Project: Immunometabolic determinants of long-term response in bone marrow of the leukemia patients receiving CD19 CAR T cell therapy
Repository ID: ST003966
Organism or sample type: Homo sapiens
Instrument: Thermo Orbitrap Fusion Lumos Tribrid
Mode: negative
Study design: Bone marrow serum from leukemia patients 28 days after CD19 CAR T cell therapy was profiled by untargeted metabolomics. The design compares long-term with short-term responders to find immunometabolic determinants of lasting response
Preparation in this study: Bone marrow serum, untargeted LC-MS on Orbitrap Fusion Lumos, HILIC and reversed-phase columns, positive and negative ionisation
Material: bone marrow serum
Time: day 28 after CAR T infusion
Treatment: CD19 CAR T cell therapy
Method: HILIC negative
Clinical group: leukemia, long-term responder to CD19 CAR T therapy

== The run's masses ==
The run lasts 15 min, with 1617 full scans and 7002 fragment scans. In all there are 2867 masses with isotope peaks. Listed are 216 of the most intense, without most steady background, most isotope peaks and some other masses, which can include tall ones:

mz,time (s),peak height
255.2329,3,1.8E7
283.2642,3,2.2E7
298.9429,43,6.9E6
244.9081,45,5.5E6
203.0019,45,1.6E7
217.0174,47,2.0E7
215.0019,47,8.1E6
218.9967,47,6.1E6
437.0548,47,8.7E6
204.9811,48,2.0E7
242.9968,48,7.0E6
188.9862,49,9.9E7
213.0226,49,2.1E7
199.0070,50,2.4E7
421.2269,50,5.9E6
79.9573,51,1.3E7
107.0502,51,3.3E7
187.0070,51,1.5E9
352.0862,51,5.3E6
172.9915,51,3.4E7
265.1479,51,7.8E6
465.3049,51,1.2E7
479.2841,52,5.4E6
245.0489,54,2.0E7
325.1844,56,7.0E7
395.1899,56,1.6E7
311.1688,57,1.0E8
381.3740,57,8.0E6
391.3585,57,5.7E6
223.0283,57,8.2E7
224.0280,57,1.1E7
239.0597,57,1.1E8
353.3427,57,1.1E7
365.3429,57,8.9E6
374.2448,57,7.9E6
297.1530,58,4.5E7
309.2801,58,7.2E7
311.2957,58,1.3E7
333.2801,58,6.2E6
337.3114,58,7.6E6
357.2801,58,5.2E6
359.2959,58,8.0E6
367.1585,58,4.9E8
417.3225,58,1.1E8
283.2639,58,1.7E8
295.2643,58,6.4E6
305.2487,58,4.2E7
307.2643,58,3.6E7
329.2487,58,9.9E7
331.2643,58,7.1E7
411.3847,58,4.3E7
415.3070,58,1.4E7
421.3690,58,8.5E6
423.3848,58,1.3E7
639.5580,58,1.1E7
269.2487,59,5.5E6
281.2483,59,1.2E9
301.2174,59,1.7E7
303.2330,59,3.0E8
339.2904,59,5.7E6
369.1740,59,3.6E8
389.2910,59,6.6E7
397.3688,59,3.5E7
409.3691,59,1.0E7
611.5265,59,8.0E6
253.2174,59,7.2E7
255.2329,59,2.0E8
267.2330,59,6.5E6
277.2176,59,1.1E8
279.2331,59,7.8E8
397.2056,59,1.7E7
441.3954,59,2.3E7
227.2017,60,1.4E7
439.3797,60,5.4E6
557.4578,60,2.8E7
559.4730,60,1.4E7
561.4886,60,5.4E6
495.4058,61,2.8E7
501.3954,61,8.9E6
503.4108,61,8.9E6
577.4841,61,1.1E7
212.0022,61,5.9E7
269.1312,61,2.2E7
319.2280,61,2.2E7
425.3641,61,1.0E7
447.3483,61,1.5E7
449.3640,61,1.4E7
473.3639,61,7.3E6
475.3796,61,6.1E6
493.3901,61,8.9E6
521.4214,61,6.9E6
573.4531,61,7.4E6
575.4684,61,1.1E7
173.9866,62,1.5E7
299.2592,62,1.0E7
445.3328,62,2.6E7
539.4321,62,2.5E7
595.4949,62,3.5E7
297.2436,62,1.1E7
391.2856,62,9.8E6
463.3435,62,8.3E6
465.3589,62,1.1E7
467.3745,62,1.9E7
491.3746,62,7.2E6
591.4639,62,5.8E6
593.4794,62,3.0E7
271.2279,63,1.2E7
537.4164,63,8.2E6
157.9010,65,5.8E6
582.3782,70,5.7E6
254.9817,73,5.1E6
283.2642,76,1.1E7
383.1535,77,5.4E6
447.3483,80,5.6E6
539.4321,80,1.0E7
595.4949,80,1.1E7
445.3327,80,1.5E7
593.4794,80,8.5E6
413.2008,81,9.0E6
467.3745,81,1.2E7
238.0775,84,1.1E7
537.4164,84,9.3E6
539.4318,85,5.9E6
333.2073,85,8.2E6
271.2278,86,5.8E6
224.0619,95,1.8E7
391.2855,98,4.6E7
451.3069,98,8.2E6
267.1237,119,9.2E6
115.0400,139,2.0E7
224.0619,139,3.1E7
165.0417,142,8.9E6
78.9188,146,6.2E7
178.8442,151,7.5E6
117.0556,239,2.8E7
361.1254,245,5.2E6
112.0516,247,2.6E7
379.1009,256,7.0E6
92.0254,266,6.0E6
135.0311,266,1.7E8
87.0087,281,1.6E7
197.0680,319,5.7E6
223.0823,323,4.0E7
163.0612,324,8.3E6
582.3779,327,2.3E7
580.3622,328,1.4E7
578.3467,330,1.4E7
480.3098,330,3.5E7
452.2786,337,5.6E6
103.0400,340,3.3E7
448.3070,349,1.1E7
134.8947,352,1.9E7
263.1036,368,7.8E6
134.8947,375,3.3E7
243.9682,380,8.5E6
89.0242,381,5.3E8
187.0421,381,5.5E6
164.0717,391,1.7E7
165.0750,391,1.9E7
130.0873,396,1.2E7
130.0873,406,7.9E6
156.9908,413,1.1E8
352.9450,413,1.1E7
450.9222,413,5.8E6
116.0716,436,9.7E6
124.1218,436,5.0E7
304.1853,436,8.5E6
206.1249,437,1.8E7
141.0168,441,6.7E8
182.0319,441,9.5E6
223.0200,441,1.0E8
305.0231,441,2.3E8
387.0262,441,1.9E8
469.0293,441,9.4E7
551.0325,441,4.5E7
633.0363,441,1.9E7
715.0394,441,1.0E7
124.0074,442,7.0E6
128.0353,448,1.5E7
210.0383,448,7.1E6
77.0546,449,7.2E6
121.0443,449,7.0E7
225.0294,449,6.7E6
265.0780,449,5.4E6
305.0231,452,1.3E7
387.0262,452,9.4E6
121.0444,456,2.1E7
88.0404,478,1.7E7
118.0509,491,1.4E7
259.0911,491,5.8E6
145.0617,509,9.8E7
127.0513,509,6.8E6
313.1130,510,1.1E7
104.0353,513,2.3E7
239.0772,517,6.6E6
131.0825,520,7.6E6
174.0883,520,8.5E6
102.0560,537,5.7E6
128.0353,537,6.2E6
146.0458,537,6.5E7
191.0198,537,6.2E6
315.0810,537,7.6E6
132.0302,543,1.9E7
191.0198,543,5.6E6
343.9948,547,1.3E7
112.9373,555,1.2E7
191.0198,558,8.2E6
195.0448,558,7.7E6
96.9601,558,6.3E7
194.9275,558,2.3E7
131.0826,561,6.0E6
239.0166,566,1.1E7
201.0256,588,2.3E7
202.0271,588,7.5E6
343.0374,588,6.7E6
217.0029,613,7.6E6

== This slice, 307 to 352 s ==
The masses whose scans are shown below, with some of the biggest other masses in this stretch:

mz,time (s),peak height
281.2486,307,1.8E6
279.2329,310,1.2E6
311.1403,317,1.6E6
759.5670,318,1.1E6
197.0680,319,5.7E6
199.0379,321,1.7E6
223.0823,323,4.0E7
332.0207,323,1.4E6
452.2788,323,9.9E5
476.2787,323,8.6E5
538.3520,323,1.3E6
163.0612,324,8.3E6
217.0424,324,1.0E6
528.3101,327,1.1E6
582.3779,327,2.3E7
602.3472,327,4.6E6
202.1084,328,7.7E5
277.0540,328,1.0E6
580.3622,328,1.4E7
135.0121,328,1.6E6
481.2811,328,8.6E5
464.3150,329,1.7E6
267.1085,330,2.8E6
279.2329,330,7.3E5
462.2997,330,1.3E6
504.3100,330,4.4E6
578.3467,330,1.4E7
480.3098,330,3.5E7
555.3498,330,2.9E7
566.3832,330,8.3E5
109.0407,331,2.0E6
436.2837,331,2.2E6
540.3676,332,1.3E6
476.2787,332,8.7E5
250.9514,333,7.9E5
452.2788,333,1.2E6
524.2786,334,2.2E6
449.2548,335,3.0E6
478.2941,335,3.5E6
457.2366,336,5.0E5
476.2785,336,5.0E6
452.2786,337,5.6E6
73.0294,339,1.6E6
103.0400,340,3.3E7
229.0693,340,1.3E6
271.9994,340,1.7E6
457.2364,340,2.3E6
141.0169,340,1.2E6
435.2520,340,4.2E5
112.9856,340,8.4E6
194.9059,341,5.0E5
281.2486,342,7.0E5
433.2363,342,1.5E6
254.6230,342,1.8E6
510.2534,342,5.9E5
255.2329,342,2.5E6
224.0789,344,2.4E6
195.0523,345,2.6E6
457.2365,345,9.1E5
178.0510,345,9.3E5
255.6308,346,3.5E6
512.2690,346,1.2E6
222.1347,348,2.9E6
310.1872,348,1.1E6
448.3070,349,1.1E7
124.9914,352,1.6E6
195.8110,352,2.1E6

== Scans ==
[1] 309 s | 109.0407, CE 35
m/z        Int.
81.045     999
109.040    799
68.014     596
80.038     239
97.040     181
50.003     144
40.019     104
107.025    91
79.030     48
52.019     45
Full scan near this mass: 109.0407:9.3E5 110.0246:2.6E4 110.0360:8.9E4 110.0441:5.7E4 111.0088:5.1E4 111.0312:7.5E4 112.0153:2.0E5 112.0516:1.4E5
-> [M-H]- of C5H6N2O; best candidate, uncertain: Imidazole-4-acetaldehyde, O=CCc1c[nH]cn1. Confidence 0.56. Class: Azoles.
Ranked candidates for C5H6N2O [M-H]-: 0.56 Imidazole-4-acetaldehyde, O=CCc1c[nH]cn1 | 0.07 2-methyl-1H-imidazole-5-carbaldehyde, Cc1ncc(C=O)[nH]1 | 0.03 2-(1H-imidazol-2-yl)ethenol, OC=Cc1ncc[nH]1 | 0.34 none of these
Annotated peaks: 109.040 precursor | 81.045 C4H5N2- | 80.038 C4H4N2-• | 79.030 C4H3N2- | 68.014 C3H2NO- | 52.019 C3H2N- | 50.003 C3N- | 40.019 C2H2N-

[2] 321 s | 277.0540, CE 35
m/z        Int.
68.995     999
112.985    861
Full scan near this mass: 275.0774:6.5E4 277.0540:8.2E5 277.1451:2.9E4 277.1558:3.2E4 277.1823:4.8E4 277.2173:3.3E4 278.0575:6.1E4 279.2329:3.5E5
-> C8H12F3O7-; most likely C6H12O5 as [M+CF3COO]-. No structure assigned. Confidence 0.92. Class: Organooxygen compounds. This ion alone may not settle the call.
Annotated peaks: 112.985 C2F3O2- | 68.995 CF3-

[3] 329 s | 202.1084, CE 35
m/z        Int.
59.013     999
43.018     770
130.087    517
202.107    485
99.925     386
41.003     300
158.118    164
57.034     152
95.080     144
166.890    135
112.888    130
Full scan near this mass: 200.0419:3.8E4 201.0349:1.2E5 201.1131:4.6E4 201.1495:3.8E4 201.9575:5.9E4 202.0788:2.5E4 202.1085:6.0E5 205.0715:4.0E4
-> Ion formula C9H16NO4-; adduct and structure open. Confidence 0.94.
Annotated peaks: 202.107 precursor | 158.118 C8H16NO2- | 130.087 C6H12NO2- | 59.013 C2H3O2- | 57.034 C3H5O- | 43.018 C2H3O- | 41.003 C2HO-

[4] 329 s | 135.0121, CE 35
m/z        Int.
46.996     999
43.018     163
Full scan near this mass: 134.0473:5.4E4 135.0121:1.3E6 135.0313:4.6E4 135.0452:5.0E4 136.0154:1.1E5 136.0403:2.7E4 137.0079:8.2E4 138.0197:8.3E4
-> C4H7O3S-; most likely C4H8O3S as [M-H]-. No structure assigned. Confidence 0.95.
Ranked candidates for C4H8O3S [M-H]-: 0.37 2-hydroxy-3-methylsulfanylpropanoic acid, CSCC(O)C(=O)O | 0.63 none of these
Annotated peaks: 46.996 CH3S- | 43.018 C2H3O-

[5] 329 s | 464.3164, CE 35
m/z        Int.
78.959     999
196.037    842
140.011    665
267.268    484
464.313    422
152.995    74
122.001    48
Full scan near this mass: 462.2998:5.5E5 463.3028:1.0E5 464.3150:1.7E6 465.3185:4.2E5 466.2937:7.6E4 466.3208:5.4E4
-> Ion formula C23H47NO6P-; adduct and structure open. Confidence 1.00. Class: Glycerophospholipids.
Annotated peaks: 464.313 precursor | 267.268 C18H35O- | 196.037 C5H11NO5P- | 152.995 C3H6O5P- | 140.011 C2H7NO4P- | 122.001 C2H5NO3P- | 78.959 O3P-

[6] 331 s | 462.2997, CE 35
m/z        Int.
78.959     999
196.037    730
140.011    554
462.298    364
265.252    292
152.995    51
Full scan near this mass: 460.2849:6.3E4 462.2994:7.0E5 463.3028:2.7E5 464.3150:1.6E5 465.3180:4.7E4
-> Ion formula C23H45NO6P-; adduct and structure open. Confidence 1.00. Class: Glycerophospholipids.
Annotated peaks: 462.298 precursor | 265.252 C18H33O- | 196.037 C5H11NO5P- | 152.995 C3H6O5P- | 140.011 C2H7NO4P- | 78.959 O3P-

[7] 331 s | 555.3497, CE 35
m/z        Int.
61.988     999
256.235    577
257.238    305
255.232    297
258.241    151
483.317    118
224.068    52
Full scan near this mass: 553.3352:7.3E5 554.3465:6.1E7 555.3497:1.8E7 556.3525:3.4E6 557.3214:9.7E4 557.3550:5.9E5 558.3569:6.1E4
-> Ion formula C26H53NO9P-; adduct and structure open. Confidence 0.93. Class: Glycerophospholipids. What was isolated is the M+1 isotope of that ion.

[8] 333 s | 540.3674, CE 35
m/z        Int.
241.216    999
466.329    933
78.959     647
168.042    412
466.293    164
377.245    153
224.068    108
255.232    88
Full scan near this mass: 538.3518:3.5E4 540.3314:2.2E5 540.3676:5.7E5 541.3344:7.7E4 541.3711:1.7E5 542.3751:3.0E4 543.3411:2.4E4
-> The ion is best explained as C26H55NO8P-.
Annotated peaks: 466.329 C23H49NO6P- | 377.245 C19H38O5P- | 255.232 C16H31O2- | 241.216 C15H29O2- | 224.068 C7H15NO5P- | 168.042 C4H11NO4P- | 78.959 O3P-

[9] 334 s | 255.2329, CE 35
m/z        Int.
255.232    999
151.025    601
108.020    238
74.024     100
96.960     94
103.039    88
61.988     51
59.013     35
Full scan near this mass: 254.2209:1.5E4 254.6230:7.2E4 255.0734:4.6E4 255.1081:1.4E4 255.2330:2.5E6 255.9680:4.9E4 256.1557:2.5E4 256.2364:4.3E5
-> Ion formula C16H31O2-; adduct and structure open. Possibly formed in the source.

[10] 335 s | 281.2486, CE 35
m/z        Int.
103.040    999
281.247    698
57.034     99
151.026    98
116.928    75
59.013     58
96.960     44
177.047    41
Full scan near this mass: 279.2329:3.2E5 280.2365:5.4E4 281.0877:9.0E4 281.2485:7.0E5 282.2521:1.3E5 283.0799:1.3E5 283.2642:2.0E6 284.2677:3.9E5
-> Best ion formula, uncertain: C18H33O2-. Possibly formed in the source. Much of the strong signal is not assigned to this ion.

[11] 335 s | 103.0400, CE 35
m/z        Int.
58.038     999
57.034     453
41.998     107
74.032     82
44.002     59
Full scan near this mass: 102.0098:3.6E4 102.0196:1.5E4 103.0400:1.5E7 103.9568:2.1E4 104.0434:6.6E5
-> Ion formula C4H7O3-; adduct and structure open. Much of the strong signal is not assigned to this ion.

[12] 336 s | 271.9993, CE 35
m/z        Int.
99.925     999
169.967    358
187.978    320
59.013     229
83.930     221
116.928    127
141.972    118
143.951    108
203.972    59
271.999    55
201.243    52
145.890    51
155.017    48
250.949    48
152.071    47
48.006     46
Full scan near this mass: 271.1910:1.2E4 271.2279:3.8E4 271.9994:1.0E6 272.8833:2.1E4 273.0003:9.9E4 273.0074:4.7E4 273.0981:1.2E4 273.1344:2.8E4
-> Likely inorganic or metal-containing ion. Confidence 0.80.

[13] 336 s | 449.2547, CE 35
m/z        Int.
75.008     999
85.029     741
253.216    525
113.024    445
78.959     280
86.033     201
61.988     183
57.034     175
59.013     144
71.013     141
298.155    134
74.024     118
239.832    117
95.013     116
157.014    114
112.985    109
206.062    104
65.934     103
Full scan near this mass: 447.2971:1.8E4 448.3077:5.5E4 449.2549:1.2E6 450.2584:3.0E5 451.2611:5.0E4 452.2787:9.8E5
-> Ion formula C25H37O7-; adduct and structure open. This scan alone may not settle the call. Confidence 0.98.
Annotated peaks: 298.155 C19H22O3-• | 253.216 C16H29O2- | 157.014 C6H5O5- | 113.024 C5H5O3- | 95.013 C5H3O2- | 85.029 C4H5O2- | 75.008 C2H3O3- | 71.013 C3H3O2- | 59.013 C2H3O2- | 57.034 C3H5O-

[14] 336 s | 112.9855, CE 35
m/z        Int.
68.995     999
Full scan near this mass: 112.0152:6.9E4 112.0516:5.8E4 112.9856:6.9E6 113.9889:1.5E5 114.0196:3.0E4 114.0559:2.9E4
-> [M-H]- of C2HF3O2; a weak lead is Trifluoroacetic acid, O=C(O)C(F)(F)F or something close to it. Confidence 0.52. Class: Carboxylic acids and derivatives.
Ranked candidates for C2HF3O2 [M-H]-: 0.49 Trifluoroacetic acid, O=C(O)C(F)(F)F | 0.51 none of these
Annotated peaks: 68.995 CF3-

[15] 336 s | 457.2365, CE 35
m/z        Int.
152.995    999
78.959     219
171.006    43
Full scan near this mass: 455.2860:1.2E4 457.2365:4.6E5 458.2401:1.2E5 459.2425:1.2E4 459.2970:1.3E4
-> Probably LPA 20:4, C23H39O7P, as [M-H]-. Confidence 0.88.
Annotated peaks: 171.006 C3H8O6P- | 152.995 C3H6O5P- | 78.959 O3P-

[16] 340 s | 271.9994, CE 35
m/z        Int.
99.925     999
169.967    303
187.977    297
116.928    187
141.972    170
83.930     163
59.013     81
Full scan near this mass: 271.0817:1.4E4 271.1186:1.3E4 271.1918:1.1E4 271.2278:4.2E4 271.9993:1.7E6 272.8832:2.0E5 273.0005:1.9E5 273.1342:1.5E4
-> Likely inorganic or metal-containing ion. Confidence 0.80.

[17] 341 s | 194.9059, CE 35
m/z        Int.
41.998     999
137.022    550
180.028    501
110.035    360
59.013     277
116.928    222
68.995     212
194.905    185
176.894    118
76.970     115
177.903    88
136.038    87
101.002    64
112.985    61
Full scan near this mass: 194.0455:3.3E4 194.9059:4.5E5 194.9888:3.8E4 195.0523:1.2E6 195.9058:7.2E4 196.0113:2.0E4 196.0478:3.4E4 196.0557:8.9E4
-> No confident formula. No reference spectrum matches. The spectrum may be mixed.

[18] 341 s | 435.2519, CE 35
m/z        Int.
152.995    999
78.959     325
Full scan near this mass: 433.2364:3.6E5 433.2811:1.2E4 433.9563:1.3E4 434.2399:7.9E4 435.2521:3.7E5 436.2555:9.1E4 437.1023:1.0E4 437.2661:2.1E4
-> LPA 18:1, C21H41O7P, [M-H]- (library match).
Annotated peaks: 152.995 C3H6O5P- | 78.959 O3P-

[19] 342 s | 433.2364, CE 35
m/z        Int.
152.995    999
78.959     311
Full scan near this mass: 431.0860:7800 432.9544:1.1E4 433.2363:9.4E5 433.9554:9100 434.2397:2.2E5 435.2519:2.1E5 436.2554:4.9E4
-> C21H38O7P-; most likely C21H39O7P as [M-H]-. No structure assigned. Confidence 1.00. Class: Glycerophospholipids.
Annotated peaks: 152.995 C3H6O5P- | 78.959 O3P-

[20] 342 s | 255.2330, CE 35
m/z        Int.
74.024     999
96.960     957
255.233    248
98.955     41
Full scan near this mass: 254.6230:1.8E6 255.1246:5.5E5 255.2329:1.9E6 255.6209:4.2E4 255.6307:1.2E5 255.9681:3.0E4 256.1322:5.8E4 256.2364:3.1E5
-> Best ion formula, uncertain: C16H31O2-. Much of the strong signal is not assigned to this ion. The spectrum may be mixed.

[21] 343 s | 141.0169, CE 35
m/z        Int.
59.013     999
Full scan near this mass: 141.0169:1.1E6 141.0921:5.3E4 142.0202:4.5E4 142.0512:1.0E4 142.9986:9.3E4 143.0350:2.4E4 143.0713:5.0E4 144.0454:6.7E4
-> Ion formula C4H6NaO4-; adduct and structure open. This ion alone may not settle the call. Confidence 0.92.
Annotated peaks: 59.013 C2H3O2-

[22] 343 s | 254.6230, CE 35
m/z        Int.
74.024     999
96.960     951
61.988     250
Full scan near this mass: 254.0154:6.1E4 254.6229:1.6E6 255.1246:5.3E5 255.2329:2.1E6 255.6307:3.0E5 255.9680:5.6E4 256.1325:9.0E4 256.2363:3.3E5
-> Likely multiply charged ion. This ion alone may not settle the call. Confidence 0.90. The spectrum may be mixed.

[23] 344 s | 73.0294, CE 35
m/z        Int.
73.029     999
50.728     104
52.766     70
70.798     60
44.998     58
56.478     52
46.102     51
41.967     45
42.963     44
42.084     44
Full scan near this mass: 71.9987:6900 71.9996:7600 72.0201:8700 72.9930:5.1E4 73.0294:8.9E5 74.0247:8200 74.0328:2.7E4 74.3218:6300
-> Ion formula C3H5O2-; adduct and structure open.

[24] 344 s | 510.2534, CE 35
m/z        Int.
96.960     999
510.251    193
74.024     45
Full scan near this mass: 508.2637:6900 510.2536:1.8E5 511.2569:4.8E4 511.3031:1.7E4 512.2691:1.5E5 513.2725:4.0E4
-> [M-H]- of C26H41NO7S; a weak lead is CC(CCC(=O)NCC(=O)O)C1CCC2C3CC=C4CC(OS(=O)(=O)O)CCC4(C)C3CCC12C or something close to it. Confidence 0.52. Class: Steroids and steroid derivatives.
Ranked candidates for C26H41NO7S [M-H]-: 0.43 CC(CCC(=O)NCC(=O)O)C1CCC2C3CC=C4CC(OS(=O)(=O)O)CCC4(C)C3CCC12C | 0.57 none of these
Annotated peaks: 510.251 precursor | 96.960 HO4S- | 74.024 C2H4NO2-

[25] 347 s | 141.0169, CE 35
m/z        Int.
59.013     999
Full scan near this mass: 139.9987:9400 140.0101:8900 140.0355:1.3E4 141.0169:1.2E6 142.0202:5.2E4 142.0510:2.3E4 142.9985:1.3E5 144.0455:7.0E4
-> Ion formula C4H6NaO4-; adduct and structure open. This ion alone may not settle the call. Confidence 0.93.
Annotated peaks: 59.013 C2H3O2-

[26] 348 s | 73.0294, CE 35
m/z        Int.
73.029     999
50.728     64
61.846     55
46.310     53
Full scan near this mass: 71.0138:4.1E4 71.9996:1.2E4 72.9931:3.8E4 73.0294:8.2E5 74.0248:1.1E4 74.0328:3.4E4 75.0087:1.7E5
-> Ion formula C3H5O2-; adduct and structure open. This scan alone may not settle the call.

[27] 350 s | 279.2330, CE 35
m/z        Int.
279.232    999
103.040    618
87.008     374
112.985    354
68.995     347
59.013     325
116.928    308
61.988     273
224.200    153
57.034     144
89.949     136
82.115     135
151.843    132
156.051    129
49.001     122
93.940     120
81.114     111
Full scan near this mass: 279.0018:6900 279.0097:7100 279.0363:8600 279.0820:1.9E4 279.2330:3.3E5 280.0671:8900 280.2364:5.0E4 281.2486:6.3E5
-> Best ion formula, uncertain: C18H31O2-. Much of the strong signal is not assigned to this ion.

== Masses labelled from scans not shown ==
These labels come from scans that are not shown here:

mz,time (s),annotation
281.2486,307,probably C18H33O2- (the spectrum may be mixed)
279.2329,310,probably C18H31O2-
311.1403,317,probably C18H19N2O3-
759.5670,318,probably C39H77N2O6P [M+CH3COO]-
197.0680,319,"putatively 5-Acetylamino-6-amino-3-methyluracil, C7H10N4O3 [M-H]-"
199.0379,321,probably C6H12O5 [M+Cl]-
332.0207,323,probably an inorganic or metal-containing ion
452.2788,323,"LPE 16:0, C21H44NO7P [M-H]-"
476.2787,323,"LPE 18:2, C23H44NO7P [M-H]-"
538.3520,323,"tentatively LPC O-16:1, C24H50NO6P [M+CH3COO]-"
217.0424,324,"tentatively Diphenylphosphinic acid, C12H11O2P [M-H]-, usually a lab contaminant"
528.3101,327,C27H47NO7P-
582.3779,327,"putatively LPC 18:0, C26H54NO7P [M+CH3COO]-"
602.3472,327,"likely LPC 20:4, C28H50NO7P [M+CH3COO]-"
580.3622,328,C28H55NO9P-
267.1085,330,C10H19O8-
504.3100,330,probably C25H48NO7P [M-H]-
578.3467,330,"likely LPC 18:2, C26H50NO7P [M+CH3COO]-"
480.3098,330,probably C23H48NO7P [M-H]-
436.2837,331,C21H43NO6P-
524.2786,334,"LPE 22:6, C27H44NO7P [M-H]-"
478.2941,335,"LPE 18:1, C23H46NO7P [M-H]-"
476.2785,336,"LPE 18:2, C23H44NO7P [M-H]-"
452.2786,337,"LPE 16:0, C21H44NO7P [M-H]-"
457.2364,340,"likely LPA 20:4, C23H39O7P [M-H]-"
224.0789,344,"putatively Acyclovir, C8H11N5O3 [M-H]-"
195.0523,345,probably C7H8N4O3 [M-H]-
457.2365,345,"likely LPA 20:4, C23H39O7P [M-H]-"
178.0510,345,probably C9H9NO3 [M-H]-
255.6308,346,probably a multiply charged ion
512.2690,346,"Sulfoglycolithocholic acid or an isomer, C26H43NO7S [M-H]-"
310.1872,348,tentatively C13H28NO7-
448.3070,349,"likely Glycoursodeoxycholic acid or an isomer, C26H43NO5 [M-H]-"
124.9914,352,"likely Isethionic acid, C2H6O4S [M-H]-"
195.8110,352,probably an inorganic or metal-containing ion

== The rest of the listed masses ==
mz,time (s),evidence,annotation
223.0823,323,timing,probably [M+CH3COO]- of the molecule that gives 277.0540 (C6H12O5)
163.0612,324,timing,probably [M-H]- of the molecule that gives 277.0540 (C6H12O5)
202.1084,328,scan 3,C9H16NO4-
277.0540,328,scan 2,probably C6H12O5 [M+CF3COO]-
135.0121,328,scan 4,probably C4H8O3S [M-H]-
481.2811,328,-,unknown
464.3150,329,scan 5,C23H47NO6P-
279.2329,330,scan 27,tentatively C18H31O2- (the spectrum may be mixed)
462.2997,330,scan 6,C23H45NO6P-
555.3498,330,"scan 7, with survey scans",probably an isotope peak of 554.3466
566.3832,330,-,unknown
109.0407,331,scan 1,"tentatively Imidazole-4-acetaldehyde, C5H6N2O [M-H]-"
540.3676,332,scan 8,C26H55NO8P-
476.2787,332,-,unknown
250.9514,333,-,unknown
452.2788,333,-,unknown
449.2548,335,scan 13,probably C25H37O7-
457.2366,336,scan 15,"likely LPA 20:4, C23H39O7P [M-H]-"
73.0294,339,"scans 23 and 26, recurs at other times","probably C3H5O2- (perhaps background, or a peak's tail)"
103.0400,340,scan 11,probably C4H7O3- (the spectrum may be mixed)
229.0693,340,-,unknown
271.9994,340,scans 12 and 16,probably an inorganic or metal-containing ion
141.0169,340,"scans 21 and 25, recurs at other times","probably C4H6NaO4- (perhaps background, or a peak's tail)"
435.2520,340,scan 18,"putatively LPA 18:1, C21H41O7P [M-H]-"
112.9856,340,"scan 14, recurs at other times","tentatively Trifluoroacetic acid or an isomer, C2HF3O2 [M-H]-, usually a lab contaminant (perhaps background, or a peak's tail)"
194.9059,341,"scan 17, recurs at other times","unknown (perhaps background, or a peak's tail)"
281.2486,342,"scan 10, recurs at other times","tentatively C18H33O2- (the spectrum may be mixed) (perhaps background, or a peak's tail)"
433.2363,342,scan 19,probably C21H39O7P [M-H]-
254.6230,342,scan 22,probably a multiply charged ion
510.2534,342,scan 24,"tentatively CC(CCC(=O)NCC(=O)O)C1CCC2C3CC=C4CC(OS(=O)(=O)O)CCC4(C)C3CCC12C or an isomer, C26H41NO7S [M-H]-"
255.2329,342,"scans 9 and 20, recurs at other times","probably C16H31O2- (perhaps background, or a peak's tail)"
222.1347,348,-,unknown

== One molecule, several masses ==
- At 328 s, 3 masses probably come from one molecule, C6H12O5: 277.0540 [M+CF3COO]-, 163.0612 [M-H]- and 223.0823 [M+CH3COO]-.